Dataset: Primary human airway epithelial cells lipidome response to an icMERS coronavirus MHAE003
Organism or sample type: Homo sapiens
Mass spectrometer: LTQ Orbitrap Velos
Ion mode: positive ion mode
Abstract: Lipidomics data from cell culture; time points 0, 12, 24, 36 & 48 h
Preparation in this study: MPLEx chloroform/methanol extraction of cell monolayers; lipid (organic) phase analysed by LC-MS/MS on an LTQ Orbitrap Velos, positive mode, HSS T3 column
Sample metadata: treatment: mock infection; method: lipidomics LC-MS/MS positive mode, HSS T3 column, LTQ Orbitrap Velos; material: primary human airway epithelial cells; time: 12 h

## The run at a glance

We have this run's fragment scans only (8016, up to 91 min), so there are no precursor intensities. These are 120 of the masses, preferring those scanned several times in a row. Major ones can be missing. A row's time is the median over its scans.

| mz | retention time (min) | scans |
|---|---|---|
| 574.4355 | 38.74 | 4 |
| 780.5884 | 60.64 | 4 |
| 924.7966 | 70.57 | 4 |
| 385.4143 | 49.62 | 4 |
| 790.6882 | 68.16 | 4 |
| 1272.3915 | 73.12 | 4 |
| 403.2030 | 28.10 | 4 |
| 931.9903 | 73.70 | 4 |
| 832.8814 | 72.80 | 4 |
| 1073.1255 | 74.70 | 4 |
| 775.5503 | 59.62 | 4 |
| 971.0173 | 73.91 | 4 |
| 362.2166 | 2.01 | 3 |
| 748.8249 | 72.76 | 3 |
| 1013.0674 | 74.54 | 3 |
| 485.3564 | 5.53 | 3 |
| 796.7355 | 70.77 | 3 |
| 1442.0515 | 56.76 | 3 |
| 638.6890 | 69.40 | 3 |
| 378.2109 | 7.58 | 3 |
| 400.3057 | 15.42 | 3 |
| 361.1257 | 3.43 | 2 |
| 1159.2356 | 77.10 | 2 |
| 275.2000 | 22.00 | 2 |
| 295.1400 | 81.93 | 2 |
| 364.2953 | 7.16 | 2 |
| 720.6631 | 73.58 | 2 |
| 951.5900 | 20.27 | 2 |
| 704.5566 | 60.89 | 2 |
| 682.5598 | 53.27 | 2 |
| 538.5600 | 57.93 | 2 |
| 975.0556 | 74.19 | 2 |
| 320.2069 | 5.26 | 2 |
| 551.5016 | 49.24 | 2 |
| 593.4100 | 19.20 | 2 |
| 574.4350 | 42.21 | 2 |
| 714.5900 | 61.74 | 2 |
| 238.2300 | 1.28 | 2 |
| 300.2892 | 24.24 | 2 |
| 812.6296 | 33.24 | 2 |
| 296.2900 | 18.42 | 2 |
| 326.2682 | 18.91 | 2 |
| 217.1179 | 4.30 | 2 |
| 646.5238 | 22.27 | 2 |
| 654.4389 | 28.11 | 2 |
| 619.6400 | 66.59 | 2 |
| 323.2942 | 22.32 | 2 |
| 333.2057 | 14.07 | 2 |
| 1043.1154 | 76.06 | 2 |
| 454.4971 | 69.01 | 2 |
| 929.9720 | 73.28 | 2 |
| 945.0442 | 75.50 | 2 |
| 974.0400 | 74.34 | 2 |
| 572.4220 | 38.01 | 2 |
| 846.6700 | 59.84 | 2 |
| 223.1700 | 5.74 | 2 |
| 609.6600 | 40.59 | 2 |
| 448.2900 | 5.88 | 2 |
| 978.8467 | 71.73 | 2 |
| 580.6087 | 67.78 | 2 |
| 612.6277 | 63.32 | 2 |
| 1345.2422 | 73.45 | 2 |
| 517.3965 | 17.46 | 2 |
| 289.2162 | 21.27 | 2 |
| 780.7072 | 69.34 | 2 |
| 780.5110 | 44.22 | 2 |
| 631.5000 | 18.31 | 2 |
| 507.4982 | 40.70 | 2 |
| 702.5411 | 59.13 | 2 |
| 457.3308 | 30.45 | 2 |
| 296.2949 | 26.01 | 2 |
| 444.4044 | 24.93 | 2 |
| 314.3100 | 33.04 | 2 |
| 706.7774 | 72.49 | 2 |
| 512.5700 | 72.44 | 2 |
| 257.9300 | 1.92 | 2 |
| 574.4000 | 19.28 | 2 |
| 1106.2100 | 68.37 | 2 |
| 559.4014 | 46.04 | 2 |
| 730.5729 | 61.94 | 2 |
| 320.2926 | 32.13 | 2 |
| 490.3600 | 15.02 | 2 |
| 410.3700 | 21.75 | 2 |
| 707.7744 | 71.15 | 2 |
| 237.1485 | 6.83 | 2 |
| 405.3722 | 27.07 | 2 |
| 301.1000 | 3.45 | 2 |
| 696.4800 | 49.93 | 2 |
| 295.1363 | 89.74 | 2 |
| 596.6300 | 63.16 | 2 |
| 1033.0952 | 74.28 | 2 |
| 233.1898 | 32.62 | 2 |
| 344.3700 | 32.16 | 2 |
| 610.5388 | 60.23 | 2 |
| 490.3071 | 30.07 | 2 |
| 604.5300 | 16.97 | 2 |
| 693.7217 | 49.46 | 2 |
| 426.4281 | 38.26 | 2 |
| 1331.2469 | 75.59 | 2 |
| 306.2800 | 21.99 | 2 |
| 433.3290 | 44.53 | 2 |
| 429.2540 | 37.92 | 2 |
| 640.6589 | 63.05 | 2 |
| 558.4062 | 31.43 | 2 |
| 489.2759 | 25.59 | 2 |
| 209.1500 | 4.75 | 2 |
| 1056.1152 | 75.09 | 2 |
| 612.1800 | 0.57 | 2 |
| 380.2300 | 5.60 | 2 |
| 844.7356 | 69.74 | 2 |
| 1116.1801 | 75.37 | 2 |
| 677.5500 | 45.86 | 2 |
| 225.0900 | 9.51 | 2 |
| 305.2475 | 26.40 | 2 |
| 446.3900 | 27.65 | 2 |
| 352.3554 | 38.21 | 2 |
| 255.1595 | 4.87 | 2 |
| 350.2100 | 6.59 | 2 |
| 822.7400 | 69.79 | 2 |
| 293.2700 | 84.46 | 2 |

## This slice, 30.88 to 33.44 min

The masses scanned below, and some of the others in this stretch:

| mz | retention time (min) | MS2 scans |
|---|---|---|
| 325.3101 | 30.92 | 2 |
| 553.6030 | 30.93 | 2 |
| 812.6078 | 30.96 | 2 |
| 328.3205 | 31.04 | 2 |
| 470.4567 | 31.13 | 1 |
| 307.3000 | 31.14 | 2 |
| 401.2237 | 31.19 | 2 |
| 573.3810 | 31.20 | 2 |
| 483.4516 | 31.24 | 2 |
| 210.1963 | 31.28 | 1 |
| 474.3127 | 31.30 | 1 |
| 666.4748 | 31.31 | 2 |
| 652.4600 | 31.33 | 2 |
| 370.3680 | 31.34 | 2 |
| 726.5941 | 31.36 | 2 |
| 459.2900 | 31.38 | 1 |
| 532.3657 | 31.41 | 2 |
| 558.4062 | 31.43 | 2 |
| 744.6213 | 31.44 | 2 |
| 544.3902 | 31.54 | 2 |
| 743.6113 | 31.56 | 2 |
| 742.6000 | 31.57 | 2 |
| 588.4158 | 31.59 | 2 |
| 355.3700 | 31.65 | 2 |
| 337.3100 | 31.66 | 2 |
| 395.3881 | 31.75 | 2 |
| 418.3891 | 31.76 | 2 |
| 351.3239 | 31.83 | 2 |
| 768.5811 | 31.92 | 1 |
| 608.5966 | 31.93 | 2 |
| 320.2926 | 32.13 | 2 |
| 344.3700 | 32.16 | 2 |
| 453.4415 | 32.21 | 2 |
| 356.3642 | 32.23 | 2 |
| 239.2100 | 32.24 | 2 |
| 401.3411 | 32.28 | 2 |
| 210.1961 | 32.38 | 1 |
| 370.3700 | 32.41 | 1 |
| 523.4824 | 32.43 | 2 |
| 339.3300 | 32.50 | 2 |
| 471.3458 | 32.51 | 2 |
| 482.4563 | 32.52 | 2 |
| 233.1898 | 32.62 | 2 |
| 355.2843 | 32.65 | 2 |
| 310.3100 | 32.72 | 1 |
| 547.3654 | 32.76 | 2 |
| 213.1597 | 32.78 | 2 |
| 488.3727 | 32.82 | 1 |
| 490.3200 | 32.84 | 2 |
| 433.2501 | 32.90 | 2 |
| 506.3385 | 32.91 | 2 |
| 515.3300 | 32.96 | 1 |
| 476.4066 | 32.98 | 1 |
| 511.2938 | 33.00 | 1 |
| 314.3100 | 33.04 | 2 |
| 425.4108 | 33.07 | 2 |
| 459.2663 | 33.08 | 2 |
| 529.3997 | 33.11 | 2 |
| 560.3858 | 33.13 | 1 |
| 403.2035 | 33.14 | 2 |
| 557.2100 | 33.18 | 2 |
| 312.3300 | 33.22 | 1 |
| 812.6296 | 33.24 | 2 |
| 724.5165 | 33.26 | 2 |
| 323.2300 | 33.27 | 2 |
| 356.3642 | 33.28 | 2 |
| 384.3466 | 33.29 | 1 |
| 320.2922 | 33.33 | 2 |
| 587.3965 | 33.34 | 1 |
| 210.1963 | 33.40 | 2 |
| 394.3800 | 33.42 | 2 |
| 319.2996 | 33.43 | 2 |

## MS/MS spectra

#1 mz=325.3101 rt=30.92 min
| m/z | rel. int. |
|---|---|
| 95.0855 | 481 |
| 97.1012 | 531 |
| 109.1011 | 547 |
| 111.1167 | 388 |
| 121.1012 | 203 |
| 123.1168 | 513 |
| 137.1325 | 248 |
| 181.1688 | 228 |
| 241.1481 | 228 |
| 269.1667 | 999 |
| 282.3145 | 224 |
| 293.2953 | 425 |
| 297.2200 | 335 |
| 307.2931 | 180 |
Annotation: Ion C21H41O2+, likely [M+H]+ of C21H40O2; structure open. (p = 0.83).
Peak formulas, by exact mass:
- 95.0855 C7H11+
- 97.1012 C7H13+
- 109.1011 C8H13+
- 111.1167 C8H15+
- 121.1012 C9H13+
- 123.1168 C9H15+
- 137.1325 C10H17+

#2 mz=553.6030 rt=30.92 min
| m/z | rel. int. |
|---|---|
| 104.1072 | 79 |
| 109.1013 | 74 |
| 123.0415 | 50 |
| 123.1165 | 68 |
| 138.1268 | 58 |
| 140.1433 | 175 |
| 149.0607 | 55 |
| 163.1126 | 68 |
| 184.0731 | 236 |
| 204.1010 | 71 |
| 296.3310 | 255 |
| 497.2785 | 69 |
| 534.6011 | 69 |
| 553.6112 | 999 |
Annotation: Low-mass fragments fit 163.1126 C11H15O+, 140.1433 C9H18N+, 123.1165 C9H15+, 109.1013 C8H13+, 104.1072 C5H14NO+. No confident formula. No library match.

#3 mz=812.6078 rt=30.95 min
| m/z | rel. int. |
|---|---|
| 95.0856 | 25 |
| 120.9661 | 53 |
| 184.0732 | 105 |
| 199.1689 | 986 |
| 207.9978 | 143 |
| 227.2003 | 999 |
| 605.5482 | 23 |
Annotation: Likely CCCCCCCCCCCC(=O)OCCOCCOCCOCCOCCOCCOCCOCCOCCOCCOC(=O)CCCCCCCCC or a close isomer (C42H82O13, [M+NH4]+). (p = 0.76).
Peak formulas, by exact mass:
- 199.1689 C12H23O2+
- 227.2003 C14H27O2+

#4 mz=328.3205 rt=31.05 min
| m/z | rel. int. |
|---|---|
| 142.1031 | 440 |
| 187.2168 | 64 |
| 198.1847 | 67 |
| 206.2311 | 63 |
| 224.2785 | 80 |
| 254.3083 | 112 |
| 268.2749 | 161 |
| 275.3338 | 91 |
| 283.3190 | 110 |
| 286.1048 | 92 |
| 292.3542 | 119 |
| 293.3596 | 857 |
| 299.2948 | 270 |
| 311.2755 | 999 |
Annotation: The ion is C20H42NO2+. Much of the strong signal is not assigned to this ion.

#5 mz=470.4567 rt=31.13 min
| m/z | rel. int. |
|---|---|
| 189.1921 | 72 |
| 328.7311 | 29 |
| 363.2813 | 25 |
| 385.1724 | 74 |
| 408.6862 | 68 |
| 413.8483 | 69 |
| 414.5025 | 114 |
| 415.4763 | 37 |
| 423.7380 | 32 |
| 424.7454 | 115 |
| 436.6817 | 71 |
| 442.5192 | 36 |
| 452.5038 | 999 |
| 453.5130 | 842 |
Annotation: Ion formula probably C29H60NO3+. This scan alone may not settle the call. Much of the strong signal is not assigned to this ion.

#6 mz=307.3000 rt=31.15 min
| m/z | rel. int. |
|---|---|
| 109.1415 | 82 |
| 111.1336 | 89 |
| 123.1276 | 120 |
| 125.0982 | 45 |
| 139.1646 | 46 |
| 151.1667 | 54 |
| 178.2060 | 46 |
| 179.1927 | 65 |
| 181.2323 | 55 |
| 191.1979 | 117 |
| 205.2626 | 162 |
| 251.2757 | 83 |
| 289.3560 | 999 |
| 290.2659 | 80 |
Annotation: The ion is C21H39O+. This scan alone may not settle the call. Much of the strong signal is not assigned to this ion.

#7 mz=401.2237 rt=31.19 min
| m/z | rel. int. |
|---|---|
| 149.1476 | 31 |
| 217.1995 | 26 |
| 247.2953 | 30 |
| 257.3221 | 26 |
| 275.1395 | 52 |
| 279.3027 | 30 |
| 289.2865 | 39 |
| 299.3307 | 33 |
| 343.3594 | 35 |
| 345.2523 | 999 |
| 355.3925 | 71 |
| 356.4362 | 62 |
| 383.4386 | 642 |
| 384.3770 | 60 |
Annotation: Ion formula probably C23H33N2O2S+.

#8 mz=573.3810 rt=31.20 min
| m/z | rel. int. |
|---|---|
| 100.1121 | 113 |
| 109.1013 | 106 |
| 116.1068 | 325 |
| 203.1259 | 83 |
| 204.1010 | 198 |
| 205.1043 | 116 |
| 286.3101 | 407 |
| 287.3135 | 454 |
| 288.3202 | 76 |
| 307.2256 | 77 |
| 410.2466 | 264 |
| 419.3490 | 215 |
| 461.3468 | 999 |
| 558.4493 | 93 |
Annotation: Low-mass fragments fit 109.1013 C8H13+, 100.1121 C6H14N+. No confident formula. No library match.

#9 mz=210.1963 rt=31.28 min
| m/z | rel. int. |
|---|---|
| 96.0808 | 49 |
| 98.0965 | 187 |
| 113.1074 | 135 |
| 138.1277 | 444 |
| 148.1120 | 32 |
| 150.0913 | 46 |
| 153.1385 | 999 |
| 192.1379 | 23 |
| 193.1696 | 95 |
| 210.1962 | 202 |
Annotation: The ion is C12H24N3+. (p = 0.99).
Peak formulas, by exact mass:
- 96.0808 C6H10N+
- 98.0965 C6H12N+
- 113.1074 C6H13N2+ (C6H11N lost)
- 138.1277 C9H16N+ (C3H8N2 lost)
- 153.1385 C9H17N2+ (C3H7N lost)
- 193.1696 C12H21N2+ (NH3 lost)
- 210.1962 C12H24N3+ (precursor)

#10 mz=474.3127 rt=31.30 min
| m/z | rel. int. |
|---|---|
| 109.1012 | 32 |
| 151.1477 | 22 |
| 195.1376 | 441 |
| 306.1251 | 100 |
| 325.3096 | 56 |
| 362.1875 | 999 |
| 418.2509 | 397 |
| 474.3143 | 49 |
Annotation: Neutral losses: C4H8 to 418.2509. Candidate ion formulas, none certain: C28H45NO3P+, score 0.10. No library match.

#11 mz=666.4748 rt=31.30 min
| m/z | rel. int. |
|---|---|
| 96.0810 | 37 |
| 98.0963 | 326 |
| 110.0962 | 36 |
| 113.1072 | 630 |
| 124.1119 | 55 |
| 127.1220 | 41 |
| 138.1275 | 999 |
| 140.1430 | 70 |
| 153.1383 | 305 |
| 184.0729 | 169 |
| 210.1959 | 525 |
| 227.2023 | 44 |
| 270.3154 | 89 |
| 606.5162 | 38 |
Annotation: Low-mass fragments fit 153.1383 C9H17N2+, 140.1430 C9H18N+, 138.1275 C9H16N+, 124.1119 C8H14N+, 113.1072 C6H13N2+, 98.0963 C6H12N+. No confident formula. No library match.

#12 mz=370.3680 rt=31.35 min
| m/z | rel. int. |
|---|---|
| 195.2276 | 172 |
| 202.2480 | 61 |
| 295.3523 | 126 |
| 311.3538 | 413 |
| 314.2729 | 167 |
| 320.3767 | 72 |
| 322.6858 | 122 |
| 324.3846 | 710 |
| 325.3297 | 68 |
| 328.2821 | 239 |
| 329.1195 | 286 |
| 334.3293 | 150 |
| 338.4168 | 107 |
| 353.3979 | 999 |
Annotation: Ion formula probably C23H48NO2+. This scan alone may not settle the call. Much of the strong signal is not assigned to this ion.

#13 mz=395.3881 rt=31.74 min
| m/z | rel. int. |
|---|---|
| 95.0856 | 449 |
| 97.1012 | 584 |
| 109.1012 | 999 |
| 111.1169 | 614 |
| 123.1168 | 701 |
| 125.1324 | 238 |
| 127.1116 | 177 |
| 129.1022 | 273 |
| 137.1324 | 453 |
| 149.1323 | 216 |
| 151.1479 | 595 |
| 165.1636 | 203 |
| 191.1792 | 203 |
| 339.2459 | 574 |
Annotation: Ion C26H51O2+; neutral C26H50O2, RDBE 2; structure open.
Peak formulas, by exact mass:
- 95.0856 C7H11+
- 97.1012 C7H13+
- 109.1012 C8H13+
- 111.1169 C8H15+
- 123.1168 C9H15+
- 125.1324 C9H17+
- 127.1116 C8H15O+
- 137.1324 C10H17+
- 149.1323 C11H17+
- 151.1479 C11H19+
- 165.1636 C12H21+
- 191.1792 C14H23+

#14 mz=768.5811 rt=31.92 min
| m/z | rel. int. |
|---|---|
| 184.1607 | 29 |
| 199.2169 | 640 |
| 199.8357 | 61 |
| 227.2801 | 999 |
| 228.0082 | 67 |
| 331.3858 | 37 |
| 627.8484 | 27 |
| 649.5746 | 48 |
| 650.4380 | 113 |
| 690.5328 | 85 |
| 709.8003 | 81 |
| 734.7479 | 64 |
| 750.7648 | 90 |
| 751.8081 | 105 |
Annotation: Ion formula probably C40H82NO12+. This scan alone may not settle the call. Much of the strong signal is not assigned to this ion.

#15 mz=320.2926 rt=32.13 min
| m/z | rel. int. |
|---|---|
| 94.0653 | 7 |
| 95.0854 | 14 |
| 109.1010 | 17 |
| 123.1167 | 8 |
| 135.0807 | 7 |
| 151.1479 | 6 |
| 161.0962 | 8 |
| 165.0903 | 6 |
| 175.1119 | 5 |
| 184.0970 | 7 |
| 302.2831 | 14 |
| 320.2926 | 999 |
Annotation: Ion formula probably C21H38NO+. (p = 0.69).
Peak formulas, by exact mass:
- 94.0653 C6H8N+
- 95.0854 C7H11+
- 109.1010 C8H13+
- 123.1167 C9H15+
- 135.0807 C9H11O+
- 151.1479 C11H19+
- 161.0962 C11H13O+
- 175.1119 C12H15O+
- 302.2831 C21H36N+ (H2O lost)
- 320.2926 C21H38NO+ (precursor)

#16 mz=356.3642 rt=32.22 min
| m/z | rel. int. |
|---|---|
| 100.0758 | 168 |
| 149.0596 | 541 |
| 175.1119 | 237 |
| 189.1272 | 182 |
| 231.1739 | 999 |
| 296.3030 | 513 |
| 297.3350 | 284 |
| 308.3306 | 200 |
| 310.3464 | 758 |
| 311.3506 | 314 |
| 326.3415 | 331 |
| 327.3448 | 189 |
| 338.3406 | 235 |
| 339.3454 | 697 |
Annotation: No confident formula. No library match.

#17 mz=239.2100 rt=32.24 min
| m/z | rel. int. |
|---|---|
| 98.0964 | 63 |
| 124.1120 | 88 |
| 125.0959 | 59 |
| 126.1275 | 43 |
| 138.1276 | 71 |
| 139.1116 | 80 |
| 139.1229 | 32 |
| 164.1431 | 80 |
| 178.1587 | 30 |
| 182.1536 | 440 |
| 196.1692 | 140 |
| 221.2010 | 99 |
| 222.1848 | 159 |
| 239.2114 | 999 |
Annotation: The ion is C14H27N2O+. (p = 0.95).
Peak formulas, by exact mass:
- 98.0964 C6H12N+
- 124.1120 C8H14N+
- 125.0959 C8H13O+
- 126.1275 C8H16N+
- 138.1276 C9H16N+
- 139.1116 C9H15O+
- 139.1229 C8H15N2+
- 164.1431 C11H18N+ (C3H9NO lost)
- 178.1587 C12H20N+ (C2H7NO lost)
- 182.1536 C11H20NO+ (C3H7N lost)
- 196.1692 C12H22NO+ (C2H5N lost)
- 221.2010 C14H25N2+ (H2O lost)
- 222.1848 C14H24NO+ (NH3 lost)
- 239.2114 C14H27N2O+ (precursor)

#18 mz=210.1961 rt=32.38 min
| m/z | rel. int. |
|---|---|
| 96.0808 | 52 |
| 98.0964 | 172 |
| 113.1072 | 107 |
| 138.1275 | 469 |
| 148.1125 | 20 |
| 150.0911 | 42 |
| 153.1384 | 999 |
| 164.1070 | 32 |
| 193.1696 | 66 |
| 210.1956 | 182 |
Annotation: Ion C12H24N3+, likely [M+H]+ of C12H23N3; structure open. (p = 0.85).
Peak formulas, by exact mass:
- 96.0808 C6H10N+
- 98.0964 C6H12N+
- 113.1072 C6H13N2+ (C6H11N lost)
- 138.1275 C9H16N+ (C3H8N2 lost)
- 153.1384 C9H17N2+ (C3H7N lost)
- 193.1696 C12H21N2+ (NH3 lost)
- 210.1956 C12H24N3+ (precursor)

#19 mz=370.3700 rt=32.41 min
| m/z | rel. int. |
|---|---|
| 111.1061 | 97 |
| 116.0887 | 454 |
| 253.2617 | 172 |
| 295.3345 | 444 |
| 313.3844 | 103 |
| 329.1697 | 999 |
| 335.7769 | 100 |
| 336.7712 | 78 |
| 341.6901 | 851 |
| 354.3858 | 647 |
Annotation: Ion formula probably C23H48NO2+. This scan alone may not settle the call. Much of the strong signal is not assigned to this ion.

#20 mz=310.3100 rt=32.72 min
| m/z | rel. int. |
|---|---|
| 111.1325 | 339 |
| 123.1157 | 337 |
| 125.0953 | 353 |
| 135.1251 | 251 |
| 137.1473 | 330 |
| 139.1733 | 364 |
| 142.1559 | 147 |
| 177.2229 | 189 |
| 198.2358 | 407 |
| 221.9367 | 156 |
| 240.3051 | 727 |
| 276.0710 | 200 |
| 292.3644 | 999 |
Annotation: Ion formula probably C20H40NO+. Much of the strong signal is not assigned to this ion.

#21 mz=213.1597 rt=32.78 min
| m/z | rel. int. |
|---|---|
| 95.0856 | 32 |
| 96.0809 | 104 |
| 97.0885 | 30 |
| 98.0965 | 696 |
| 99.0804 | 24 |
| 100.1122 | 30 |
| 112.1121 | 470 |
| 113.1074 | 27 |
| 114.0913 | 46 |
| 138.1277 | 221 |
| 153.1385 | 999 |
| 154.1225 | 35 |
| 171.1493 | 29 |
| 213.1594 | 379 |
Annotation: Ion C11H21N2O2+, likely [M+H]+ of C11H20N2O2; structure open. (p = 0.90).
Peak formulas, by exact mass:
- 96.0809 C6H10N+
- 98.0965 C6H12N+
- 112.1121 C7H14N+
- 114.0913 C6H12NO+ (C5H9NO lost)
- 138.1277 C9H16N+ (C2H5NO2 lost)
- 153.1385 C9H17N2+ (C2H4O2 lost)
- 213.1594 C11H21N2O2+ (precursor)

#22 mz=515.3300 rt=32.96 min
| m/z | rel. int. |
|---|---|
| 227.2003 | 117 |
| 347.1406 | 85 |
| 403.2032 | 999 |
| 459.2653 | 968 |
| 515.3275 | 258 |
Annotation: Ion C31H48O4P+, likely [M+H]+ of C31H47O4P; structure open. (p = 0.85).
Peak formulas, by exact mass:
- 347.1406 C19H24O4P+
- 403.2032 C23H32O4P+
- 459.2653 C27H40O4P+ (C4H8 lost)
- 515.3275 C31H48O4P+ (precursor)

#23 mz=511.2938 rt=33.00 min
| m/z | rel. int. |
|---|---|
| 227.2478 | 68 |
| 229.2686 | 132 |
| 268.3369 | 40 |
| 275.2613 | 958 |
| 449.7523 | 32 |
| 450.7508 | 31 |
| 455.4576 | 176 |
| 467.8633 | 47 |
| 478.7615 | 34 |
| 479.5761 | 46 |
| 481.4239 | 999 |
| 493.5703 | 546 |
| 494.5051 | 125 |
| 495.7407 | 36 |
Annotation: The ion is C29H45NaO4P+. This ion alone may not settle the call.

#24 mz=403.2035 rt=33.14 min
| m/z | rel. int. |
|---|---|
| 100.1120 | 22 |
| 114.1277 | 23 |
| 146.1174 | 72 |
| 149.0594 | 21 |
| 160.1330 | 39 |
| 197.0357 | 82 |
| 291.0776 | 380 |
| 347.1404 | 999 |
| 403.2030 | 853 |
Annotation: Ion formula probably C23H32O4P+. (p = 0.60).
Peak formulas, by exact mass:
- 197.0357 C9H10O3P+
- 291.0776 C15H16O4P+
- 347.1404 C19H24O4P+ (C4H8 lost)
- 403.2030 C23H32O4P+ (precursor)
Ranked candidates for C23H31O4P [M+H]+:
- Cc1cc2c(c(C(C)(C)C)c1)OP(=O)(O)Oc1c(cc(C)cc1C(C)(C)C)C2: 0.16
- something else: 0.84

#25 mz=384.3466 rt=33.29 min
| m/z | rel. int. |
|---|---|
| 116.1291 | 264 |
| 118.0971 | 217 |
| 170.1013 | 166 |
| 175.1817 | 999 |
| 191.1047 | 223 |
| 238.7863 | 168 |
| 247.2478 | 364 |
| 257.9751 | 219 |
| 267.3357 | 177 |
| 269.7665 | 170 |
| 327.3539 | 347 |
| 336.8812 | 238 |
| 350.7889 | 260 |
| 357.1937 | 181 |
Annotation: Ion formula probably C23H46NO3+. Much of the strong signal is not assigned to this ion.

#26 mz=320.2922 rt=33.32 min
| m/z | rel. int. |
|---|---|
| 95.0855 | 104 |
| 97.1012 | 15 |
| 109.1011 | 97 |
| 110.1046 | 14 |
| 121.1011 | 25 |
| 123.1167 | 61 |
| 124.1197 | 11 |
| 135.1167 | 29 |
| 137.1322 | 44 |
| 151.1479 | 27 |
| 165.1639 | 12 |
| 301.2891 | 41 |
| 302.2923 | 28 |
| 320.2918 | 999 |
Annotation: Low-mass fragments fit 109.1011 C8H13+, 97.1012 C7H13+, 95.0855 C7H11+. Candidate ion formulas, none certain: C21H38NO+, score 0.31. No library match.

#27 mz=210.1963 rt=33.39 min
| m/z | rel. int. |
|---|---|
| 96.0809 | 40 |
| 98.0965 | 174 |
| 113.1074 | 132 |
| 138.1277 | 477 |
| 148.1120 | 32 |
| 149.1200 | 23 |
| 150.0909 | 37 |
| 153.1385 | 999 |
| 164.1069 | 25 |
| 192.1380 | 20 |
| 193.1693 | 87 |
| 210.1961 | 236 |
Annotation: Ion C12H24N3+, likely [M+H]+ of C12H23N3; structure open. (p = 0.85).
Peak formulas, by exact mass:
- 98.0965 C6H12N+
- 113.1074 C6H13N2+ (C6H11N lost)
- 138.1277 C9H16N+ (C3H8N2 lost)
- 153.1385 C9H17N2+ (C3H7N lost)
- 193.1693 C12H21N2+ (NH3 lost)
- 210.1961 C12H24N3+ (precursor)

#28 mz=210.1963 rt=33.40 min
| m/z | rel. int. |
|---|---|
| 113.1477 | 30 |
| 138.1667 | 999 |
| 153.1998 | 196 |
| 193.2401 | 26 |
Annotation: The ion is C12H24N3+. This scan alone may not settle the call. Much of the strong signal is not assigned to this ion.

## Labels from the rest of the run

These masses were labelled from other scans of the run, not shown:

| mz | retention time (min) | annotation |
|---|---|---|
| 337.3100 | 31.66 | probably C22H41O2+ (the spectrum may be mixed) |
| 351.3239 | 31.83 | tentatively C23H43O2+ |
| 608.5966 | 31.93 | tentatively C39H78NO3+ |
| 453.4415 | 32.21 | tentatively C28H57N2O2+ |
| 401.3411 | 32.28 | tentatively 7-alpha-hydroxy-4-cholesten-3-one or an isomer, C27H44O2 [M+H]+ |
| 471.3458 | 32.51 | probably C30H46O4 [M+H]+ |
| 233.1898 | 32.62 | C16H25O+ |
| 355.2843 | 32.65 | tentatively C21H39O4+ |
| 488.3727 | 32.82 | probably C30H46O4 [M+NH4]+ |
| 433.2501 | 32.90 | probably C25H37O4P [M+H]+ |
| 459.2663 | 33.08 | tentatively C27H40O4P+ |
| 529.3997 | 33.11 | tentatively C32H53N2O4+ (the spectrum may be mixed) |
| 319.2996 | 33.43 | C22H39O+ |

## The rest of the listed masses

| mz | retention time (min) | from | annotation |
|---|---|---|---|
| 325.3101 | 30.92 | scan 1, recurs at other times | probably C21H40O2 [M+H]+ (perhaps background, or a peak's tail) |
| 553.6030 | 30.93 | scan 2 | unknown |
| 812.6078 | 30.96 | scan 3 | likely CCCCCCCCCCCC(=O)OCCOCCOCCOCCOCCOCCOCCOCCOCCOCCOC(=O)CCCCCCCCC or an isomer, C42H82O13 [M+NH4]+, usually a lab contaminant |
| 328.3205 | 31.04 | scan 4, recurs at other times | probably C20H42NO2+ (the spectrum may be mixed) (perhaps background, or a peak's tail) |
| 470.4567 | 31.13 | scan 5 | tentatively C29H60NO3+ (the spectrum may be mixed) |
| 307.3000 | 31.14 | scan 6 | probably C21H39O+ (the spectrum may be mixed) |
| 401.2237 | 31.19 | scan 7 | tentatively C23H33N2O2S+ |
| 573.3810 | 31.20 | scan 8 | unknown |
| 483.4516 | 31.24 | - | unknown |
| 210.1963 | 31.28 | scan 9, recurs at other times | C12H24N3+ (perhaps background, or a peak's tail) |
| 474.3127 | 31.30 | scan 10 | unknown |
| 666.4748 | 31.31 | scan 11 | unknown |
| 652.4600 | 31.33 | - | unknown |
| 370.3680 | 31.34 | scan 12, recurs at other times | tentatively C23H48NO2+ (the spectrum may be mixed) (perhaps background, or a peak's tail) |
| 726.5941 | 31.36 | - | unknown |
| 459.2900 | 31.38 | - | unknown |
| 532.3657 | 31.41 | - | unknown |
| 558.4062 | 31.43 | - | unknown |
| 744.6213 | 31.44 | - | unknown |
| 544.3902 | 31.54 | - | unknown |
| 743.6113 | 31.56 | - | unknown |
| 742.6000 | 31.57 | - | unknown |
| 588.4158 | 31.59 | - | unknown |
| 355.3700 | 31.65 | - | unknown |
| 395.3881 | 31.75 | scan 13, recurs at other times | C26H51O2+ (perhaps background, or a peak's tail) |
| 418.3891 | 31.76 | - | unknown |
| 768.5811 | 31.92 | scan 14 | tentatively C40H82NO12+ (the spectrum may be mixed) |
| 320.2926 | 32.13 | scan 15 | tentatively C21H38NO+ |
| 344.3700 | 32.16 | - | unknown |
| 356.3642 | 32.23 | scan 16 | unknown |
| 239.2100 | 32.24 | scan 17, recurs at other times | C14H27N2O+ (perhaps background, or a peak's tail) |
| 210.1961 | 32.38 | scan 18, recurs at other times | probably C12H23N3 [M+H]+ (perhaps background, or a peak's tail) |
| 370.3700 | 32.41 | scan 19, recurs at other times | tentatively C23H48NO2+ (the spectrum may be mixed) (perhaps background, or a peak's tail) |
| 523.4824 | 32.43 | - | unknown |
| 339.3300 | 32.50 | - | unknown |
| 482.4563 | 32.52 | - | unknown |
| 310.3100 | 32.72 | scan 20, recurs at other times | tentatively C20H40NO+ (the spectrum may be mixed) (perhaps background, or a peak's tail) |
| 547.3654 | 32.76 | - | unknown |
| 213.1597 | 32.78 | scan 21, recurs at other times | probably C11H20N2O2 [M+H]+ (perhaps background, or a peak's tail) |
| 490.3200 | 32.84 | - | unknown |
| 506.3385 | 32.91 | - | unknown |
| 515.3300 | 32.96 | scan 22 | probably C31H47O4P [M+H]+ |
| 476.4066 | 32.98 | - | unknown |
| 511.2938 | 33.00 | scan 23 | probably C29H45NaO4P+ |
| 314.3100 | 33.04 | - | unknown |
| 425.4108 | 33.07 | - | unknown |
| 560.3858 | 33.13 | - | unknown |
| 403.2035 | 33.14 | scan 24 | tentatively C23H32O4P+ |
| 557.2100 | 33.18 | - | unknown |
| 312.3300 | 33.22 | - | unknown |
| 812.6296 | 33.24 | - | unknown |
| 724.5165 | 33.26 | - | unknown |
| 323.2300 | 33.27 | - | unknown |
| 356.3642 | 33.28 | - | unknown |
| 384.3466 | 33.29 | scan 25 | tentatively C23H46NO3+ (the spectrum may be mixed) |
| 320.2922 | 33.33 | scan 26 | unknown |
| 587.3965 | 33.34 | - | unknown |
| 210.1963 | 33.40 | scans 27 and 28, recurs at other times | probably C12H23N3 [M+H]+ (perhaps background, or a peak's tail) |
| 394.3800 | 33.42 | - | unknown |